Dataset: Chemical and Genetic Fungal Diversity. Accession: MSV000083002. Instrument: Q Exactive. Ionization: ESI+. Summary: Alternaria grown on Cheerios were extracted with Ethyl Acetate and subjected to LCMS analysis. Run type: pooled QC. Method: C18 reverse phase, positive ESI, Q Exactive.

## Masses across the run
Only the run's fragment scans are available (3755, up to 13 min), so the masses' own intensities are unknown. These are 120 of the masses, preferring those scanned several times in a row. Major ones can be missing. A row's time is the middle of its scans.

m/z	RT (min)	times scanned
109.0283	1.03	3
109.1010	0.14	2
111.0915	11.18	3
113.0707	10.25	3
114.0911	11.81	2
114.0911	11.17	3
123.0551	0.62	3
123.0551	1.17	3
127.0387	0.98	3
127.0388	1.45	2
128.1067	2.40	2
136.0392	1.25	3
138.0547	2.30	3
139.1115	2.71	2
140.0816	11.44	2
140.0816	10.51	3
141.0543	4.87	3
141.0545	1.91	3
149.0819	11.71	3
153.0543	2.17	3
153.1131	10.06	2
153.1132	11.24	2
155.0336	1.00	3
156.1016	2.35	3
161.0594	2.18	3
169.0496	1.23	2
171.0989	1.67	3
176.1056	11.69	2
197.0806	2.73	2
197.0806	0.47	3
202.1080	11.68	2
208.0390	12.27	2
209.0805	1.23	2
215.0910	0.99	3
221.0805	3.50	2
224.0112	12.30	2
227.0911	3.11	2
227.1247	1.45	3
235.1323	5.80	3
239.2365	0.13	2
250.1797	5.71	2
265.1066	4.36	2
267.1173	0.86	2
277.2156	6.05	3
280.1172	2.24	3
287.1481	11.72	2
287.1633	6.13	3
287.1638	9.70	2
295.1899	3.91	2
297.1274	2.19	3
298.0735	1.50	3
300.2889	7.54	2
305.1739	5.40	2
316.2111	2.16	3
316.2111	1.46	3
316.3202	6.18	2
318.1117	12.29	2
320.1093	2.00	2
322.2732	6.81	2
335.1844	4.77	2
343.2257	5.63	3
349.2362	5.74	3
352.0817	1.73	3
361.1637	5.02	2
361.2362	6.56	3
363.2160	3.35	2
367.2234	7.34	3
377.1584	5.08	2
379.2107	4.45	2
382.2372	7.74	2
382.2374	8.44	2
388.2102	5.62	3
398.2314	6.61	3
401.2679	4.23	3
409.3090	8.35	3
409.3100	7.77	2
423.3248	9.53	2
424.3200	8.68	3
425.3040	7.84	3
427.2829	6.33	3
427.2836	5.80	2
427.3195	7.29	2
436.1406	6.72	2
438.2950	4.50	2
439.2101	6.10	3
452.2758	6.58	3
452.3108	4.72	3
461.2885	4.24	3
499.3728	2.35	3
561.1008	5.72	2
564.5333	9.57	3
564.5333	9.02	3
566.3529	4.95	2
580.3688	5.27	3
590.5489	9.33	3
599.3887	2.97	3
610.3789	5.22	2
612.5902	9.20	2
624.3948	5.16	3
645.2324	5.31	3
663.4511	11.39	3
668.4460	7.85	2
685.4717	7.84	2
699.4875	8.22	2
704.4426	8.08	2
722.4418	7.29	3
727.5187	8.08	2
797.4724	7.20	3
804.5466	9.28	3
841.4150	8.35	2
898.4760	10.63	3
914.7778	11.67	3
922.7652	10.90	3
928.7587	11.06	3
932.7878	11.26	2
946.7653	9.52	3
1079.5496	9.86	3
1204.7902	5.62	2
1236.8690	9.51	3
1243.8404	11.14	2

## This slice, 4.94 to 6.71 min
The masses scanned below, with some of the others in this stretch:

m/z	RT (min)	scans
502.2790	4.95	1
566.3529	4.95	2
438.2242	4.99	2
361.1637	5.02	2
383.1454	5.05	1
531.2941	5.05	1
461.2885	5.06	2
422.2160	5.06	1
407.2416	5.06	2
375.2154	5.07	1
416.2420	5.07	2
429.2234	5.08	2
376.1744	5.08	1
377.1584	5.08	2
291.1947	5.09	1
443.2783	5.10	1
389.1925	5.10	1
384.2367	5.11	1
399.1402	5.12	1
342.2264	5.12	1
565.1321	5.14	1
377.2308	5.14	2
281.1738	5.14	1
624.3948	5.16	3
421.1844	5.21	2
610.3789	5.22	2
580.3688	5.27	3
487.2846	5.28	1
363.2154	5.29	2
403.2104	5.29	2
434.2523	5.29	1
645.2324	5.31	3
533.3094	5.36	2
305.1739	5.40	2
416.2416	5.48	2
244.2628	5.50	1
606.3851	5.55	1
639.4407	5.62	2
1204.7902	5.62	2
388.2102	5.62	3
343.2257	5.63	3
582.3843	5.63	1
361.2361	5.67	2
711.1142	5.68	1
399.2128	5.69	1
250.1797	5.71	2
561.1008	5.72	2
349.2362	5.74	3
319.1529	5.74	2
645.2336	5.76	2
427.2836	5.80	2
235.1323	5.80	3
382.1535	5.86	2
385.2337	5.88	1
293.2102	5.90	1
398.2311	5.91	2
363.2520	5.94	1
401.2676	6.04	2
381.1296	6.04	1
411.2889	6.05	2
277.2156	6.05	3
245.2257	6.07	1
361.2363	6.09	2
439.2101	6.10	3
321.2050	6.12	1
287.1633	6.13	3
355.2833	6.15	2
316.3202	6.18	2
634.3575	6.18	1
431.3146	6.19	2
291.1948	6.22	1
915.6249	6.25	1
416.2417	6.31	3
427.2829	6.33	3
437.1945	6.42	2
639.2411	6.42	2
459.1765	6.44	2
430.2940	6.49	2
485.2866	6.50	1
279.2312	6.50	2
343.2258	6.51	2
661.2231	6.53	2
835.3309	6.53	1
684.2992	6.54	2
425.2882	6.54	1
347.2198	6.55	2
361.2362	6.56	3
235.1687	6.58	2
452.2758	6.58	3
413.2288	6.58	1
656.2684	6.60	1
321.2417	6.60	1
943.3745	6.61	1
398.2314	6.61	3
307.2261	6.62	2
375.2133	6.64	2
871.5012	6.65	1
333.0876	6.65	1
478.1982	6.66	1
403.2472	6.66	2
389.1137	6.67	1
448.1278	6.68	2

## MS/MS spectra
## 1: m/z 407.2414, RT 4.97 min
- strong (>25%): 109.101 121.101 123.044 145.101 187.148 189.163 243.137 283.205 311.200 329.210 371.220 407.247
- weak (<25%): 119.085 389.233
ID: Likely formula C23H34O6 ([M+H]+, ion C23H35O6+). Likely class: Prenol lipids.
Assigned peaks: 389.233 = C23H33O5+ loss of H2O | 371.220 = C23H31O4+ loss of 2 H2O | 329.210 = C21H29O3+ loss of C2H6O3 | 311.200 = C21H27O2+ | 283.205 = C20H27O+ loss of C3H8O5 | 243.137 = C16H19O2+ loss of C7H16O4 | 189.163 = C14H21+ | 187.148 = C14H19+ | 145.101 = C11H13+ | 123.044 = C7H7O2+ | 121.101 = C9H13+ | 119.085 = C9H11+ | 109.101 = C8H13+

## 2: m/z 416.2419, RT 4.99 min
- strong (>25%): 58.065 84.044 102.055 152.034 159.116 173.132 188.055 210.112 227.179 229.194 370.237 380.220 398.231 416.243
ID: Likely formula C24H33NO5 ([M+H]+, ion C24H34NO5+).
Assigned peaks: 416.243 = C24H34NO5+ (precursor) | 398.231 = C24H32NO4+ loss of H2O | 380.220 = C24H30NO3+ loss of 2 H2O | 370.237 = C23H32NO3+ loss of CH2O2 | 229.194 = C17H25+ loss of C7H9NO5 | 227.179 = C17H23+ loss of C7H11NO5 | 210.112 = C11H16NO3+ | 188.055 = C7H10NO5+ | 173.132 = C13H17+ | 159.116 = C12H15+ | 152.034 = C7H6NO3+ | 102.055 = C4H8NO2+ | 84.044 = C4H6NO+ | 58.065 = C3H8N+

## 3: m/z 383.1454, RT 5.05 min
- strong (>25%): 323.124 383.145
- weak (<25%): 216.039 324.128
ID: Likely formula C20H24O6 ([M+Na]+, ion C20H24NaO6+).
Assigned peaks: 383.145 = C20H24NaO6+ (precursor) | 323.124 = C18H20NaO4+ loss of C2H4O2

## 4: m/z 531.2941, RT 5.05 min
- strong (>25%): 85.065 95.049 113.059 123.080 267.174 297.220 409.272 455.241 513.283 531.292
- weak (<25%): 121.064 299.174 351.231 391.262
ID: Ion formula C30H43O8+; adduct and structure open.
Assigned peaks: 531.292 = C30H43O8+ (precursor) | 513.283 = C30H41O7+ loss of H2O | 455.241 = C27H35O6+ loss of C3H8O2 | 409.272 = C27H37O3+ loss of C3H6O5 | 391.262 = C27H35O2+ loss of C3H8O6 | 351.231 = C24H31O2+ loss of C6H12O6 | 297.220 = C21H29O+ | 267.174 = C19H23O+ | 123.080 = C8H11O+ | 121.064 = C8H9O+ | 113.059 = C6H9O2+ | 95.049 = C6H7O+ | 85.065 = C5H9O+

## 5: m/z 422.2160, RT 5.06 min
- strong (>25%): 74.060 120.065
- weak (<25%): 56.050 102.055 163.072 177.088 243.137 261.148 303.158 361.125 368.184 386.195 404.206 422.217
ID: Likely formula C22H31NO7 ([M+H]+, ion C22H32NO7+). Likely class: Carboxylic acids and derivatives.
Assigned peaks: 422.217 = C22H32NO7+ (precursor) | 404.206 = C22H30NO6+ loss of H2O | 386.195 = C22H28NO5+ loss of 2 H2O | 368.184 = C22H26NO4+ loss of 3 H2O | 303.158 = C18H23O4+ loss of C4H9NO3 | 261.148 = C16H21O3+ loss of C6H11NO4 | 243.137 = C16H19O2+ loss of C6H13NO5 | 120.065 = C4H10NO3+ | 102.055 = C4H8NO2+ | 74.060 = C3H8NO+ | 56.050 = C3H6N+

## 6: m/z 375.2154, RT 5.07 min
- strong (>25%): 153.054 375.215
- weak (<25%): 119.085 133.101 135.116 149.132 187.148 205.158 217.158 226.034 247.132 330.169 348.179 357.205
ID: Ion formula C22H31O5+; adduct and structure open.
Assigned peaks: 375.215 = C22H31O5+ (precursor) | 357.205 = C22H29O4+ loss of H2O | 247.132 = C15H19O3+ loss of C7H12O2 | 217.158 = C15H21O+ loss of C7H10O4 | 205.158 = C14H21O+ loss of C8H10O4 | 187.148 = C14H19+ loss of C8H12O5 | 153.054 = C8H9O3+ | 149.132 = C11H17+ | 135.116 = C10H15+ | 133.101 = C10H13+ | 119.085 = C9H11+

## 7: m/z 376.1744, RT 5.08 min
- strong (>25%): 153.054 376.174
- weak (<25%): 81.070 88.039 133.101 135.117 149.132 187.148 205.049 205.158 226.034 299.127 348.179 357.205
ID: Ion formula C20H26NO6+; adduct and structure open.
Assigned peaks: 376.174 = C20H26NO6+ (precursor) | 348.179 = C19H26NO5+ loss of CO | 299.127 = C18H19O4+ loss of C2H7NO2 | 226.034 = C9H8NO6+ loss of C11H18 | 205.158 = C14H21O+ loss of C6H5NO5 | 205.049 = C11H9O4+ loss of C9H17NO2 | 187.148 = C14H19+ loss of C6H7NO6 | 153.054 = C8H9O3+ | 149.132 = C11H17+ | 135.117 = C10H15+ | 133.101 = C10H13+ | 88.039 = C3H6NO2+ | 81.070 = C6H9+

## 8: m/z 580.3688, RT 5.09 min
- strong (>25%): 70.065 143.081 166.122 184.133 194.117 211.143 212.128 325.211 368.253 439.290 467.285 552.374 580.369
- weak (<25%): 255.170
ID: Likely formula C29H49N5O7 ([M+H]+, ion C29H50N5O7+). Likely class: Peptidomimetics.
Assigned peaks: 580.369 = C29H50N5O7+ (precursor) | 552.374 = C28H50N5O6+ loss of CO | 467.285 = C23H39N4O6+ loss of C6H11NO | 439.290 = C22H39N4O5+ loss of C7H11NO2 | 368.253 = C19H34N3O4+ | 325.211 = C17H29N2O4+ | 255.170 = C13H23N2O3+ | 212.128 = C11H18NO3+ | 211.143 = C11H19N2O2+ | 194.117 = C11H16NO2+ | 184.133 = C10H18NO2+ | 166.122 = C10H16NO+ | 143.081 = C6H11N2O2+ | 70.065 = C4H8N+

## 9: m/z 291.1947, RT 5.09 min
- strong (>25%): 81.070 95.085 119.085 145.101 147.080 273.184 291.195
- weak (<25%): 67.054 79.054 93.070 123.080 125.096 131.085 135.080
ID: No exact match. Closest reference: FA 18:2;O3 ([M+H-2H2O]+ 293.2111), shifted by -2.0157 (-H2). That gives C18H27O3+. The formula is firmer than the structure.
Assigned peaks: 291.195 = C18H27O3+ (precursor) | 273.184 = C18H25O2+ loss of H2O | 147.080 = C10H11O+ loss of C8H16O2 | 145.101 = C11H13+ loss of C7H14O3 | 135.080 = C9H11O+ loss of C9H16O2 | 131.085 = C10H11+ loss of C8H16O3 | 125.096 = C8H13O+ loss of C10H14O2 | 123.080 = C8H11O+ loss of C10H16O2 | 119.085 = C9H11+ loss of C9H16O3 | 95.085 = C7H11+ loss of C11H16O3 | 93.070 = C7H9+ loss of C11H18O3 | 81.070 = C6H9+ | 79.054 = C6H7+ | 67.054 = C5H7+

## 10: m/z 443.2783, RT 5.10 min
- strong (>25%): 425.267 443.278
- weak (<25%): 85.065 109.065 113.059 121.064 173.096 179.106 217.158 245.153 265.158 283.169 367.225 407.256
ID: Ion formula C27H39O5+; adduct and structure open.
Assigned peaks: 443.278 = C27H39O5+ (precursor) | 425.267 = C27H37O4+ loss of H2O | 407.256 = C27H35O3+ loss of 2 H2O | 367.225 = C24H31O3+ loss of C3H8O2 | 283.169 = C19H23O2+ loss of C8H16O3 | 265.158 = C19H21O+ loss of C8H18O4 | 245.153 = C16H21O2+ loss of C11H18O3 | 217.158 = C15H21O+ | 179.106 = C11H15O2+ | 173.096 = C12H13O+ | 121.064 = C8H9O+ | 113.059 = C6H9O2+ | 109.065 = C7H9O+ | 85.065 = C5H9O+

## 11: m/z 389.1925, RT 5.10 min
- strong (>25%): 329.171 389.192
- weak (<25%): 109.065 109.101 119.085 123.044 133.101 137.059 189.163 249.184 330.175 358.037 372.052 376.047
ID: Likely formula C20H30O6 ([M+Na]+, ion C20H30NaO6+).
Assigned peaks: 389.192 = C20H30NaO6+ (precursor) | 329.171 = C18H26NaO4+ loss of C2H4O2 | 249.184 = C16H25O2+ loss of C4H5NaO4 | 137.059 = C8H9O2+ | 133.101 = C10H13+ | 119.085 = C9H11+ | 109.101 = C8H13+

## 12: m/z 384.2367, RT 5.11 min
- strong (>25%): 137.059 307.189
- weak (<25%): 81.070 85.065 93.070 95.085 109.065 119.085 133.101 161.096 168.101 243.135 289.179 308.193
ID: Appears at about the same time as scan 11, and the two masses fit one molecule, C20H30O6, as [M+Na]+ there and [M+NH4]+ here. So this ion is probably C20H34NO6+.
Assigned peaks: 307.189 = C18H27O4+ loss of C2H7NO2 | 289.179 = C18H25O3+ | 168.101 = C9H14NO2+ | 161.096 = C11H13O+ | 137.059 = C8H9O2+ | 133.101 = C10H13+ | 119.085 = C9H11+ | 109.065 = C7H9O+ | 95.085 = C7H11+ | 93.070 = C7H9+ | 85.065 = C5H9O+ | 81.070 = C6H9+

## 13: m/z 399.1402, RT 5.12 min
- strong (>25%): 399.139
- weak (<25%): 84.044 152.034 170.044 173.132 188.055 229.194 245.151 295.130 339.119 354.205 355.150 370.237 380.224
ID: Likely formula C20H24O7 ([M+Na]+, ion C20H24NaO7+).
Assigned peaks: 399.139 = C20H24NaO7+ (precursor) | 355.150 = C19H24NaO5+ loss of CO2 | 339.119 = C18H20NaO5+ loss of C2H4O2 | 295.130 = C17H20NaO3+ loss of C3H4O4 | 173.132 = C13H17+

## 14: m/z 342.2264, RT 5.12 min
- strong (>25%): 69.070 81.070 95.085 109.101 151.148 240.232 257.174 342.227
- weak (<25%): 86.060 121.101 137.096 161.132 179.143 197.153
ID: Ion formula C18H32NO5+; adduct and structure open.
Assigned peaks: 342.227 = C18H32NO5+ (precursor) | 257.174 = C14H25O4+ loss of C4H7NO | 240.232 = C15H30NO+ loss of C3H2O4 | 197.153 = C12H21O2+ loss of C6H11NO3 | 179.143 = C12H19O+ loss of C6H13NO4 | 161.132 = C12H17+ loss of C6H15NO5 | 151.148 = C11H19+ loss of C7H13NO5 | 137.096 = C9H13O+ | 121.101 = C9H13+ | 109.101 = C8H13+ | 95.085 = C7H11+ | 86.060 = C4H8NO+ | 81.070 = C6H9+ | 69.070 = C5H9+

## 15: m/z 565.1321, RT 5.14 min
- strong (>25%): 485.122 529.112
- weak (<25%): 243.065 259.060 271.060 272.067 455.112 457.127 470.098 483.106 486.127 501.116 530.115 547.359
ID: Likely formula C29H24O12 ([M+H]+, ion C29H25O12+).
Candidates for C29H24O12 [M+H]+, with the chance of each: COc1cc(O)c(C(=O)O)c(-c2c(C)cc(O)c(O)c2-c2c(O)c(O)cc(C)c2-c2cc(O)cc(O)c2C(=O)O)c1 (in silico) 0.13 | none of these 0.87
Assigned peaks: 529.112 = C29H21O10+ loss of 2 H2O | 501.116 = C28H21O9+ loss of CH2O2 + H2O | 485.122 = C28H21O8+ loss of CH4O4 | 483.106 = C28H19O8+ | 455.112 = C27H19O7+ loss of C2H6O5 | 271.060 = C15H11O5+ | 243.065 = C14H11O4+

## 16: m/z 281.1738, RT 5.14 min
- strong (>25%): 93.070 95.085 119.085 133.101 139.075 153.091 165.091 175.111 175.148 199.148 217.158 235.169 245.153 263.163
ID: Likely formula C16H24O4 ([M+H]+, ion C16H25O4+).
Candidates for C16H24O4 [M+H]+, with the chance of each: CC1CCCC=CC2CC(O)CC2C(O)C=CC(=O)O1 0.24 | CC12CCC3C(C)(C(=O)O)CCCC3(C)C1CC(=O)O2 0.03 | none of these 0.73
Assigned peaks: 263.163 = C16H23O3+ loss of H2O | 245.153 = C16H21O2+ loss of 2 H2O | 235.169 = C15H23O2+ loss of CH2O2 | 217.158 = C15H21O+ loss of CH2O2 + H2O | 199.148 = C15H19+ | 175.148 = C13H19+ loss of C3H6O4 | 175.111 = C12H15O+ loss of C4H10O3 | 165.091 = C10H13O2+ loss of C6H12O2 | 153.091 = C9H13O2+ loss of C7H12O2 | 139.075 = C8H11O2+ loss of C8H14O2 | 133.101 = C10H13+ loss of C6H12O4 | 119.085 = C9H11+ loss of C7H14O4 | 95.085 = C7H11+ loss of C9H14O4 | 93.070 = C7H9+ loss of C9H16O4

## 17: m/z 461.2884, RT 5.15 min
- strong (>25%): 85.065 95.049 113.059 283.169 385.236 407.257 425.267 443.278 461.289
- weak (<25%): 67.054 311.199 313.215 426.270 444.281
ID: Ion formula C27H41O6+; adduct and structure open.
Assigned peaks: 461.289 = C27H41O6+ (precursor) | 443.278 = C27H39O5+ loss of H2O | 425.267 = C27H37O4+ loss of 2 H2O | 407.257 = C27H35O3+ loss of 3 H2O | 385.236 = C24H33O4+ loss of C3H8O2 | 313.215 = C21H29O2+ loss of C6H12O4 | 311.199 = C21H27O2+ loss of C6H14O4 | 283.169 = C19H23O2+ loss of C8H18O4 | 113.059 = C6H9O2+ | 95.049 = C6H7O+ | 85.065 = C5H9O+ | 67.054 = C5H7+

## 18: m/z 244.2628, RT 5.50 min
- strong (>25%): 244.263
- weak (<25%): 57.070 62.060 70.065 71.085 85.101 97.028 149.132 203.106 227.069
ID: Likely formula C15H33NO ([M+H]+, ion C15H34NO+).
Candidates for C15H33NO [M+H]+, with the chance of each: 2-(tridecan-2-ylamino)ethanol, CCCCCCCCCCCC(C)NCCO 0.16 | none of these 0.84
Assigned peaks: 244.263 = C15H34NO+ (precursor) | 85.101 = C6H13+ loss of C9H21NO | 71.085 = C5H11+ loss of C10H23NO | 62.060 = C2H8NO+ loss of C13H26 | 57.070 = C4H9+ loss of C11H25NO

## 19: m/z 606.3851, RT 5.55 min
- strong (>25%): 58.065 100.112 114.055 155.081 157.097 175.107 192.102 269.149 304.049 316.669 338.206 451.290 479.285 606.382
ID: Likely formula C31H51N5O7 ([M+H]+, ion C31H52N5O7+). Likely class: Peptidomimetics.
Assigned peaks: 606.382 = C31H52N5O7+ (precursor) | 479.285 = C24H39N4O6+ loss of C7H13NO | 451.290 = C23H39N4O5+ loss of C8H13NO2 | 338.206 = C17H28N3O4+ | 269.149 = C13H21N2O4+ | 192.102 = C11H14NO2+ | 175.107 = C7H15N2O3+ | 157.097 = C7H13N2O2+ | 155.081 = C7H11N2O2+ | 114.055 = C5H8NO2+ | 100.112 = C6H14N+ | 58.065 = C3H8N+

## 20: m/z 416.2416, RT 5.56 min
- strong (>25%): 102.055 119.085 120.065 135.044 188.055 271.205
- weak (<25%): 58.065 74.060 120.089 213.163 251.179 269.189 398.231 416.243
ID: Likely formula C24H33NO5 ([M+H]+, ion C24H34NO5+).
Assigned peaks: 416.243 = C24H34NO5+ (precursor) | 398.231 = C24H32NO4+ loss of H2O | 271.205 = C19H27O+ loss of C5H7NO4 | 269.189 = C19H25O+ loss of C5H9NO4 | 251.179 = C19H23+ loss of C5H11NO5 | 213.163 = C16H21+ | 188.055 = C7H10NO5+ | 135.044 = C8H7O2+ | 120.065 = C4H10NO3+ | 119.085 = C9H11+ | 102.055 = C4H8NO2+ | 74.060 = C3H8NO+ | 58.065 = C3H8N+

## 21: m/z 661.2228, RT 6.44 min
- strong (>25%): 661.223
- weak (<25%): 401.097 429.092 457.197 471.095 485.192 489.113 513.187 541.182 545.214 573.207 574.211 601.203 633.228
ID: Level 2: C34H38O12 | [M+Na]+ | CC(=O)OC1(C)C(=O)C2=COC3(C=C2C(=C2C(=O)C(C)(OC(C)=O)C(=O)C4=COC5(CCCC(C)O5)CC42)C1=O)CCCC(C)O3.
Assigned peaks: 661.223 = C34H38NaO12+ (precursor) | 633.228 = C33H38NaO11+ loss of CO | 601.203 = C32H34NaO10+ loss of C2H4O2 | 573.207 = C31H34NaO9+ loss of C3H4O3 | 545.214 = C30H34NaO8+ loss of C4H4O4 | 541.182 = C30H30NaO8+ loss of C4H8O4 | 513.187 = C29H30NaO7+ loss of C5H8O5 | 489.113 = C25H22NaO9+ loss of C9H16O3 | 485.192 = C28H30NaO6+ loss of C6H8O6 | 457.197 = C27H30NaO5+ | 429.092 = C23H18NaO7+ | 401.097 = C22H18NaO6+

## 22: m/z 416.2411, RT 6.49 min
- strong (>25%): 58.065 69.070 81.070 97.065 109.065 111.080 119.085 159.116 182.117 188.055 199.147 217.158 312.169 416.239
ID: Likely formula C24H33NO5 ([M+H]+, ion C24H34NO5+).
Assigned peaks: 416.239 = C24H34NO5+ (precursor) | 217.158 = C15H21O+ loss of C9H13NO4 | 199.147 = C15H19+ | 188.055 = C7H10NO5+ | 182.117 = C10H16NO2+ | 159.116 = C12H15+ | 119.085 = C9H11+ | 111.080 = C7H11O+ | 109.065 = C7H9O+ | 97.065 = C6H9O+ | 81.070 = C6H9+ | 69.070 = C5H9+ | 58.065 = C3H8N+

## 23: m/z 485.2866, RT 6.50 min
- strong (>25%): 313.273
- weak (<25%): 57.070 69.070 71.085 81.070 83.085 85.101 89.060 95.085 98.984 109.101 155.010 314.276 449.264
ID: A weak lead: LPG 16:0, C22H45O9P, [M+H]+.
Assigned peaks: 449.264 = C22H42O7P+ loss of 2 H2O | 313.273 = C19H37O3+ loss of C3H9O6P | 155.010 = C3H8O5P+ | 109.101 = C8H13+ | 98.984 = H4O4P+ | 95.085 = C7H11+ | 85.101 = C6H13+ | 83.085 = C6H11+ | 81.070 = C6H9+ | 71.085 = C5H11+ | 69.070 = C5H9+ | 57.070 = C4H9+

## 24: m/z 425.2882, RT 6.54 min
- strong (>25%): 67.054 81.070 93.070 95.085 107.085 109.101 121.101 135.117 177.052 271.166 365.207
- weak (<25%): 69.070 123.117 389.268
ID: Likely formula C24H40O6 ([M+H]+, ion C24H41O6+).
Candidates for C24H40O6 [M+H]+, with the chance of each: AKML B, CC1CCCC=CCCCCCCCCC(O)C(O)C2OC2C(O)CC=CC(=O)O1 0.20 | none of these 0.80
Assigned peaks: 389.268 = C24H37O4+ loss of 2 H2O | 135.117 = C10H15+ | 123.117 = C9H15+ | 121.101 = C9H13+ | 109.101 = C8H13+ | 107.085 = C8H11+ | 95.085 = C7H11+ | 93.070 = C7H9+ | 81.070 = C6H9+ | 69.070 = C5H9+ | 67.054 = C5H7+

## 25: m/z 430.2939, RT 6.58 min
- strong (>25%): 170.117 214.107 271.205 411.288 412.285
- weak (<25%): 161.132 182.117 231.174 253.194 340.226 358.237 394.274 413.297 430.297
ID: [M+H]+ of C26H39NO4; best candidate, uncertain: CCC(C)c1c(O)c(C(=O)C2C3C(C)CC(C)CC3C=CC2C2(C)OC2C)c(O)n1C.
Candidates for C26H39NO4 [M+H]+, with the chance of each: CCC(C)c1c(O)c(C(=O)C2C3C(C)CC(C)CC3C=CC2C2(C)OC2C)c(O)n1C 0.55 | C=C(C(C)O)C1C=CC2CC(C)CC(C)C2C1C(O)=C1C(=O)C(C(C)CC)N(C)C1=O 0.06 | CC1=CC2CC(C)CC(C)C2C(C(=O)C2=C(O)C(C(C)C)N(C)C2=O)C1C1(C)OC1C 0.05 | CC(C)CC1C(=O)C(=C(O)C2C3C(C)CC(C)CC3C=CC2C2(C)OC2C)C(=O)N1C 0.03 | none of these 0.31
Assigned peaks: 430.297 = C26H40NO4+ (precursor) | 412.285 = C26H38NO3+ loss of H2O | 394.274 = C26H36NO2+ loss of 2 H2O | 358.237 = C22H32NO3+ loss of C4H8O | 340.226 = C22H30NO2+ loss of C4H10O2 | 271.205 = C19H27O+ loss of C7H13NO3 | 253.194 = C19H25+ loss of C7H15NO4 | 231.174 = C16H23O+ loss of C10H17NO3 | 214.107 = C10H16NO4+ | 182.117 = C10H16NO2+ | 170.117 = C9H16NO2+ | 161.132 = C12H17+

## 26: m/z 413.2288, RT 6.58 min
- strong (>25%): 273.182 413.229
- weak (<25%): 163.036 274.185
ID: [M+Na]+ of C23H34O5; a weak lead is Tricycloalternarene D, CC(=O)COC(C)CCCC(C)C1=CCC2(C)OC3=C(CC12)C(=O)C(O)CC3 or something close to it.
Candidates for C23H34O5 [M+Na]+, with the chance of each: Tricycloalternarene D, CC(=O)COC(C)CCCC(C)C1=CCC2(C)OC3=C(CC12)C(=O)C(O)CC3 0.42 | CC(=O)OCC(C)CCCC(C)C1=CCC2(C)OC3=C(CC12)C(=O)C(O)CC3 0.10 | none of these 0.48
Assigned peaks: 413.229 = C23H34NaO5+ (precursor) | 273.182 = C16H26NaO2+ loss of C7H8O3 | 163.036 = C7H8NaO3+

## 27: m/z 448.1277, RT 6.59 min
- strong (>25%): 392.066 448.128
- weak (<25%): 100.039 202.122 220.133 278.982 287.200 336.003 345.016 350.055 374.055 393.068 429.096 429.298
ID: Reads as metal adduct ion.

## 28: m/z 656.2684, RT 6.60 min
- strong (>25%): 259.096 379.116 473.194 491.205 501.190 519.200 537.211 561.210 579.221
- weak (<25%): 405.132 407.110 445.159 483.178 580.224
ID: Comes out with scan 21, and the two masses fit one molecule, C34H38O12, as [M+Na]+ there and [M+NH4]+ here. From this scan alone: [M+NH4]+ of C34H38O12; a weak lead is Cochliodone A, CC(=O)OC1(C)C(=O)C2=COC3(CCCC(C)O3)CC2=C(C2=C3CC4(CCCC(C)O4)OC=C3C(=O)C(C)(OC(C)=O)C2=O)C1=O or something close to it.
Candidates for C34H38O12 [M+NH4]+, with the chance of each: Cochliodone A, CC(=O)OC1(C)C(=O)C2=COC3(CCCC(C)O3)CC2=C(C2=C3CC4(CCCC(C)O4)OC=C3C(=O)C(C)(OC(C)=O)C2=O)C1=O 0.43 | Cochliodone H, CC(=O)OC1(C)C(=O)C2=COC(CCCC(C)O)=CC2=C(C2=C3CC4(CCCC(C)O4)OC=C3C(=O)C(C)(OC(C)=O)C2=O)C1=O 0.11 | none of these 0.46
Assigned peaks: 579.221 = C32H35O10+ loss of C2H7NO2 | 561.210 = C32H33O9+ | 537.211 = C30H33O9+ loss of C4H9NO3 | 519.200 = C30H31O8+ loss of C4H11NO4 | 491.205 = C29H31O7+ loss of C5H11NO5 | 473.194 = C29H29O6+ loss of C5H13NO6 | 405.132 = C24H21O6+ | 379.116 = C22H19O6+ | 259.096 = C15H15O4+

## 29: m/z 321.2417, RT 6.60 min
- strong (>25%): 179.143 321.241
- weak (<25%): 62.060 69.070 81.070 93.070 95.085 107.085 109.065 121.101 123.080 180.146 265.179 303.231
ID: A weak lead: FA 20:4;O, C20H32O3, [M+H]+.
Assigned peaks: 321.241 = C20H33O3+ (precursor) | 303.231 = C20H31O2+ loss of H2O | 265.179 = C16H25O3+ loss of C4H8 | 179.143 = C12H19O+ loss of C8H14O2 | 123.080 = C8H11O+ loss of C12H22O2 | 121.101 = C9H13+ | 109.065 = C7H9O+ | 107.085 = C8H11+ | 95.085 = C7H11+ | 93.070 = C7H9+ | 81.070 = C6H9+ | 69.070 = C5H9+

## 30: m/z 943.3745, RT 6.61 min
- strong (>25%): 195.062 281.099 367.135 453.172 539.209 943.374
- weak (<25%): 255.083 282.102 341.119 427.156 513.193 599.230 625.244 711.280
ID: Likely formula C42H64O22 ([M+Na]+, ion C42H64NaO22+).
Candidates for C42H64O22 [M+Na]+, with the chance of each: CC(=O)OC(C)CC(=O)OC(C)CC(=O)OC(C)CC(=O)OC(C)CC(=O)OC(C)CC(=O)OC(C)CC(=O)OC(C)CC(=O)OC(C)CC(=O)OC(C)CC(=O)OC(C)CC(=O)O (in silico) 0.18 | none of these 0.82
Assigned peaks: 943.374 = C42H64NaO22+ (precursor) | 711.280 = C32H48NaO16+ | 625.244 = C28H42NaO14+ | 599.230 = C26H40NaO14+ | 539.209 = C24H36NaO12+ | 513.193 = C22H34NaO12+ | 453.172 = C20H30NaO10+ | 427.156 = C18H28NaO10+ | 367.135 = C16H24NaO8+ | 341.119 = C14H22NaO8+ | 281.099 = C12H18NaO6+ | 255.083 = C10H16NaO6+ | 195.062 = C8H12NaO4+

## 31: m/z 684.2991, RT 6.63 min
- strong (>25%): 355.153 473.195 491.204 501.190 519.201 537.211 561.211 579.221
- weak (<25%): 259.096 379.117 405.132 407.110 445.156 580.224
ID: No confident match or formula.

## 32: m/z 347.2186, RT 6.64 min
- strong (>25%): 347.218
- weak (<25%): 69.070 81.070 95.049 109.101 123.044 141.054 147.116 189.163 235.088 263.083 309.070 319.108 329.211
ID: Small ions: 147.116 C11H15+, 141.054 C7H9O3+, 123.044 C7H7O2+, 109.101 C8H13+, 95.049 C6H7O+, 81.070 C6H9+, 69.070 C5H9+.

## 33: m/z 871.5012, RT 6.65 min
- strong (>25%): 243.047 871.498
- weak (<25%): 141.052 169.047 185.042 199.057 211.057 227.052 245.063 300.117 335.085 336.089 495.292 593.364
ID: Ion formula probably C43H76NaO16+.
Candidates for C43H76O16 [M+Na]+, with the chance of each: CCC(C)CC(C)CC(C)C(OC1OC(COC(C)=O)C(O)C(O)C1O)C(C)C=C(C)C(O)C(C)C=C(C)C(O)C(C)C=C(C)C(=O)OCC(O)C(O)C(O)C(O)CO 0.11 | CCC(C)CC(C)CC(C)C(OC1OC(COC(C)=O)C(O)C(O)C1O)C(C)C=C(C)C(O)C(C)C=C(C)C(O)C(C)C=C(C)C(=O)OC(C(O)CO)C(O)C(O)CO 0.07 | none of these 0.82
Assigned peaks: 871.498 = C43H76NaO16+ (precursor) | 593.364 = C31H54NaO9+ | 495.292 = C25H44NaO8+ | 245.063 = C8H14NaO7+ | 243.047 = C8H12NaO7+ | 227.052 = C8H12NaO6+ | 211.057 = C8H12NaO5+ | 199.057 = C7H12NaO5+ | 185.042 = C6H10NaO5+ | 169.047 = C6H10NaO4+ | 141.052 = C5H10NaO3+

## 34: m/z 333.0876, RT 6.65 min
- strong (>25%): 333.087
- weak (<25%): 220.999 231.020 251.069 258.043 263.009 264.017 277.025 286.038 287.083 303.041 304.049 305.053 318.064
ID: Reads as metal adduct ion.

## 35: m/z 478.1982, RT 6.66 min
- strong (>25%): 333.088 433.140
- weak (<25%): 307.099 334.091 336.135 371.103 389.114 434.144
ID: Tentative formulas, best first: C24H33NO7P+, score 0.47. Losses from the precursor: C2H7N to 433.140.

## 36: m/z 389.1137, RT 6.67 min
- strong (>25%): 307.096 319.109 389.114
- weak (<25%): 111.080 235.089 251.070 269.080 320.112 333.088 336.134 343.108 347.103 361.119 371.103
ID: Likely formula C21H21ClO5 ([M+H]+, ion C21H22ClO5+).
Assigned peaks: 389.114 = C21H22ClO5+ (precursor) | 371.103 = C21H20ClO4+ loss of H2O | 361.119 = C20H22ClO4+ loss of CO | 347.103 = C19H20ClO4+ loss of C2H2O | 343.108 = C20H20ClO3+ loss of CH2O2 | 336.134 = C21H20O4+• | 333.088 = C18H18ClO4+ loss of C3H4O | 319.109 = C18H20ClO3+ loss of C3H2O2 | 307.096 = C19H15O4+ | 269.080 = C16H13O4+ loss of C5H9ClO | 251.070 = C16H11O3+ loss of C5H11ClO2 | 235.089 = C14H16ClO+ loss of C7H6O4 | 111.080 = C7H11O+

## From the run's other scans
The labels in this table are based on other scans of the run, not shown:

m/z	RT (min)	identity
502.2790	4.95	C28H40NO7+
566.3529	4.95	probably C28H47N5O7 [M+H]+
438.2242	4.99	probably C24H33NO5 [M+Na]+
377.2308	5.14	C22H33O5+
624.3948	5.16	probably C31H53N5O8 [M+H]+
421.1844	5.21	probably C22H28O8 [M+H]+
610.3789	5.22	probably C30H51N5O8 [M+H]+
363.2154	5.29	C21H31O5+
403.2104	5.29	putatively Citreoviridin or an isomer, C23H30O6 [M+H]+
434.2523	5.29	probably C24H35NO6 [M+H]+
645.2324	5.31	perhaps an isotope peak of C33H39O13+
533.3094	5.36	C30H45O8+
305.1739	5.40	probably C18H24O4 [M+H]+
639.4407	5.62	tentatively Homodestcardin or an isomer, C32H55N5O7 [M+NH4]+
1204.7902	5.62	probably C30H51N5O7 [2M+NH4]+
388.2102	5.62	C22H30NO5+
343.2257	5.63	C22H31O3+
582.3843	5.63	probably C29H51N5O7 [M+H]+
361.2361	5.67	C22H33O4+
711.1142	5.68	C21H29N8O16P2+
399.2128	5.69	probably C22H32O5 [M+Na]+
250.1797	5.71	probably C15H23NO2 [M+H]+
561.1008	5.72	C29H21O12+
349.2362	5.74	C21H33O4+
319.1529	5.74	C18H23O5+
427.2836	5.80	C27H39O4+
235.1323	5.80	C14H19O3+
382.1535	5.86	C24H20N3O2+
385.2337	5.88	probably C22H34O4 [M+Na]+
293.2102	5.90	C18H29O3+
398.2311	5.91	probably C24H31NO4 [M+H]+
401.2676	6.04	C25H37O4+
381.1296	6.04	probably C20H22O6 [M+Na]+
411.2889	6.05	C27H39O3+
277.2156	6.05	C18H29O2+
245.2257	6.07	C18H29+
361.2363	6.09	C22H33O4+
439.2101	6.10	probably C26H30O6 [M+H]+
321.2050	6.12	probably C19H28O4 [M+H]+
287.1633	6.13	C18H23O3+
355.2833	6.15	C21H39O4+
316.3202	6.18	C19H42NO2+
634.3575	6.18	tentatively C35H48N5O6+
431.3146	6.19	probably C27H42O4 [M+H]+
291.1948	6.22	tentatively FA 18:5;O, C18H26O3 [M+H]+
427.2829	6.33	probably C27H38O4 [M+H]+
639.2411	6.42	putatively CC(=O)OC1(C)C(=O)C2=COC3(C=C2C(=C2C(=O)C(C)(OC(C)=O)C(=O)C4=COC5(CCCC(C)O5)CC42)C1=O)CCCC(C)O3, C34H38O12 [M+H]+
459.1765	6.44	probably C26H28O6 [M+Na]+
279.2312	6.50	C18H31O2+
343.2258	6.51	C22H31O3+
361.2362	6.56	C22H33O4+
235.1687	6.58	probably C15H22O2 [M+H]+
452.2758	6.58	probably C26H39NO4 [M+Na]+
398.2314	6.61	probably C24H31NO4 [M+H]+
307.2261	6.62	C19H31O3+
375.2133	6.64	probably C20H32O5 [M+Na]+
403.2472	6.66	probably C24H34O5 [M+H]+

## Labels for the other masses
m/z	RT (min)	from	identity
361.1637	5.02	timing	probably [M+H]+ of the molecule that gives 383.1454 (C20H24O6)
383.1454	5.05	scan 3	probably C20H24O6 [M+Na]+
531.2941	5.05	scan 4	C30H43O8+
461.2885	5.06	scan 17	C27H41O6+
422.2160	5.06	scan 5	probably C22H31NO7 [M+H]+
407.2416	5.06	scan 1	probably C23H34O6 [M+H]+
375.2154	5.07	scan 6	C22H31O5+
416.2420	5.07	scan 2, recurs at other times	probably C24H33NO5 [M+H]+ (perhaps background, or a peak's tail)
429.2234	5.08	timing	probably [M+Na]+ of the molecule that gives 407.2416 (C23H34O6)
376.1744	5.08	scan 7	C20H26NO6+
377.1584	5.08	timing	probably [M+H]+ of the molecule that gives 399.1402 (C20H24O7)
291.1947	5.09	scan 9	C18H27O3+
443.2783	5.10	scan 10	C27H39O5+
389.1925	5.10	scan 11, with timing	probably [M+Na]+ of the molecule that gives 384.2367 (C20H30O6)
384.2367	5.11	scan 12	probably C20H30O6 [M+NH4]+
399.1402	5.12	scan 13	probably C20H24O7 [M+Na]+
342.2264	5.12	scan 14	C18H32NO5+
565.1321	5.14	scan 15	probably C29H24O12 [M+H]+
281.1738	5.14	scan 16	probably C16H24O4 [M+H]+
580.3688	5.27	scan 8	probably C29H49N5O7 [M+H]+
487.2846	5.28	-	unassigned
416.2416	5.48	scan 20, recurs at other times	probably C24H33NO5 [M+H]+ (perhaps background, or a peak's tail)
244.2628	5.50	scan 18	probably C15H33NO [M+H]+
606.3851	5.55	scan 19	probably C31H51N5O7 [M+H]+
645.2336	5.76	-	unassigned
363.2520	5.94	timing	probably [M+H]+ of the molecule that gives 385.2337 (C22H34O4)
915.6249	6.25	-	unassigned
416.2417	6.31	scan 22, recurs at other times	probably C24H33NO5 [M+H]+ (perhaps background, or a peak's tail)
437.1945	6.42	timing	probably [M+H]+ of the molecule that gives 459.1765 (C26H28O6)
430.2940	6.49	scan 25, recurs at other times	tentatively CCC(C)c1c(O)c(C(=O)C2C3C(C)CC(C)CC3C=CC2C2(C)OC2C)c(O)n1C, C26H39NO4 [M+H]+ (perhaps background, or a peak's tail)
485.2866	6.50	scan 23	tentatively LPG 16:0, C22H45O9P [M+H]+
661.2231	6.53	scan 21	putatively CC(=O)OC1(C)C(=O)C2=COC3(C=C2C(=C2C(=O)C(C)(OC(C)=O)C(=O)C4=COC5(CCCC(C)O5)CC42)C1=O)CCCC(C)O3, C34H38O12 [M+Na]+
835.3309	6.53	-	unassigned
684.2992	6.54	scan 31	unassigned
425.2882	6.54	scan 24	probably C24H40O6 [M+H]+
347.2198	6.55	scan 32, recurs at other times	unassigned (perhaps background, or a peak's tail)
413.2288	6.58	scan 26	tentatively Tricycloalternarene D or an isomer, C23H34O5 [M+Na]+
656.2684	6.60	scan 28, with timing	tentatively Cochliodone A or an isomer, C34H38O12 [M+NH4]+, though it may just be [M+NH4]+ of the molecule that gives 661.2231 (C34H38O12)
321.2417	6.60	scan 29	tentatively FA 20:4;O, C20H32O3 [M+H]+
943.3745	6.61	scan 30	probably C42H64O22 [M+Na]+
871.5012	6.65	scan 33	tentatively C43H76NaO16+
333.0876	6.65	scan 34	probably a metal adduct ion
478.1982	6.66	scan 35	unassigned
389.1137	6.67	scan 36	probably C21H21ClO5 [M+H]+
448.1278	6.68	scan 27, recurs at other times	probably a metal adduct ion (perhaps background, or a peak's tail)

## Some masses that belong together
- At 5.05 min, 2 masses probably come from one molecule, C20H24O6: 383.1454 [M+Na]+ and 361.1637 [M+H]+.
- At 5.06 min, 2 masses probably come from one molecule, C23H34O6: 407.2416 [M+H]+ and 429.2234 [M+Na]+.
- At 5.11 min, 2 masses probably come from one molecule, C20H30O6: 384.2367 [M+NH4]+ and 389.1925 [M+Na]+.
- At 5.12 min, 2 masses probably come from one molecule, C20H24O7: 399.1402 [M+Na]+ and 377.1584 [M+H]+.
- At 5.88 min, 2 masses probably come from one molecule, C22H34O4: 385.2337 [M+Na]+ and 363.2520 [M+H]+.
- At 6.44 min, 2 masses probably come from one molecule, C26H28O6: 459.1765 [M+Na]+ and 437.1945 [M+H]+.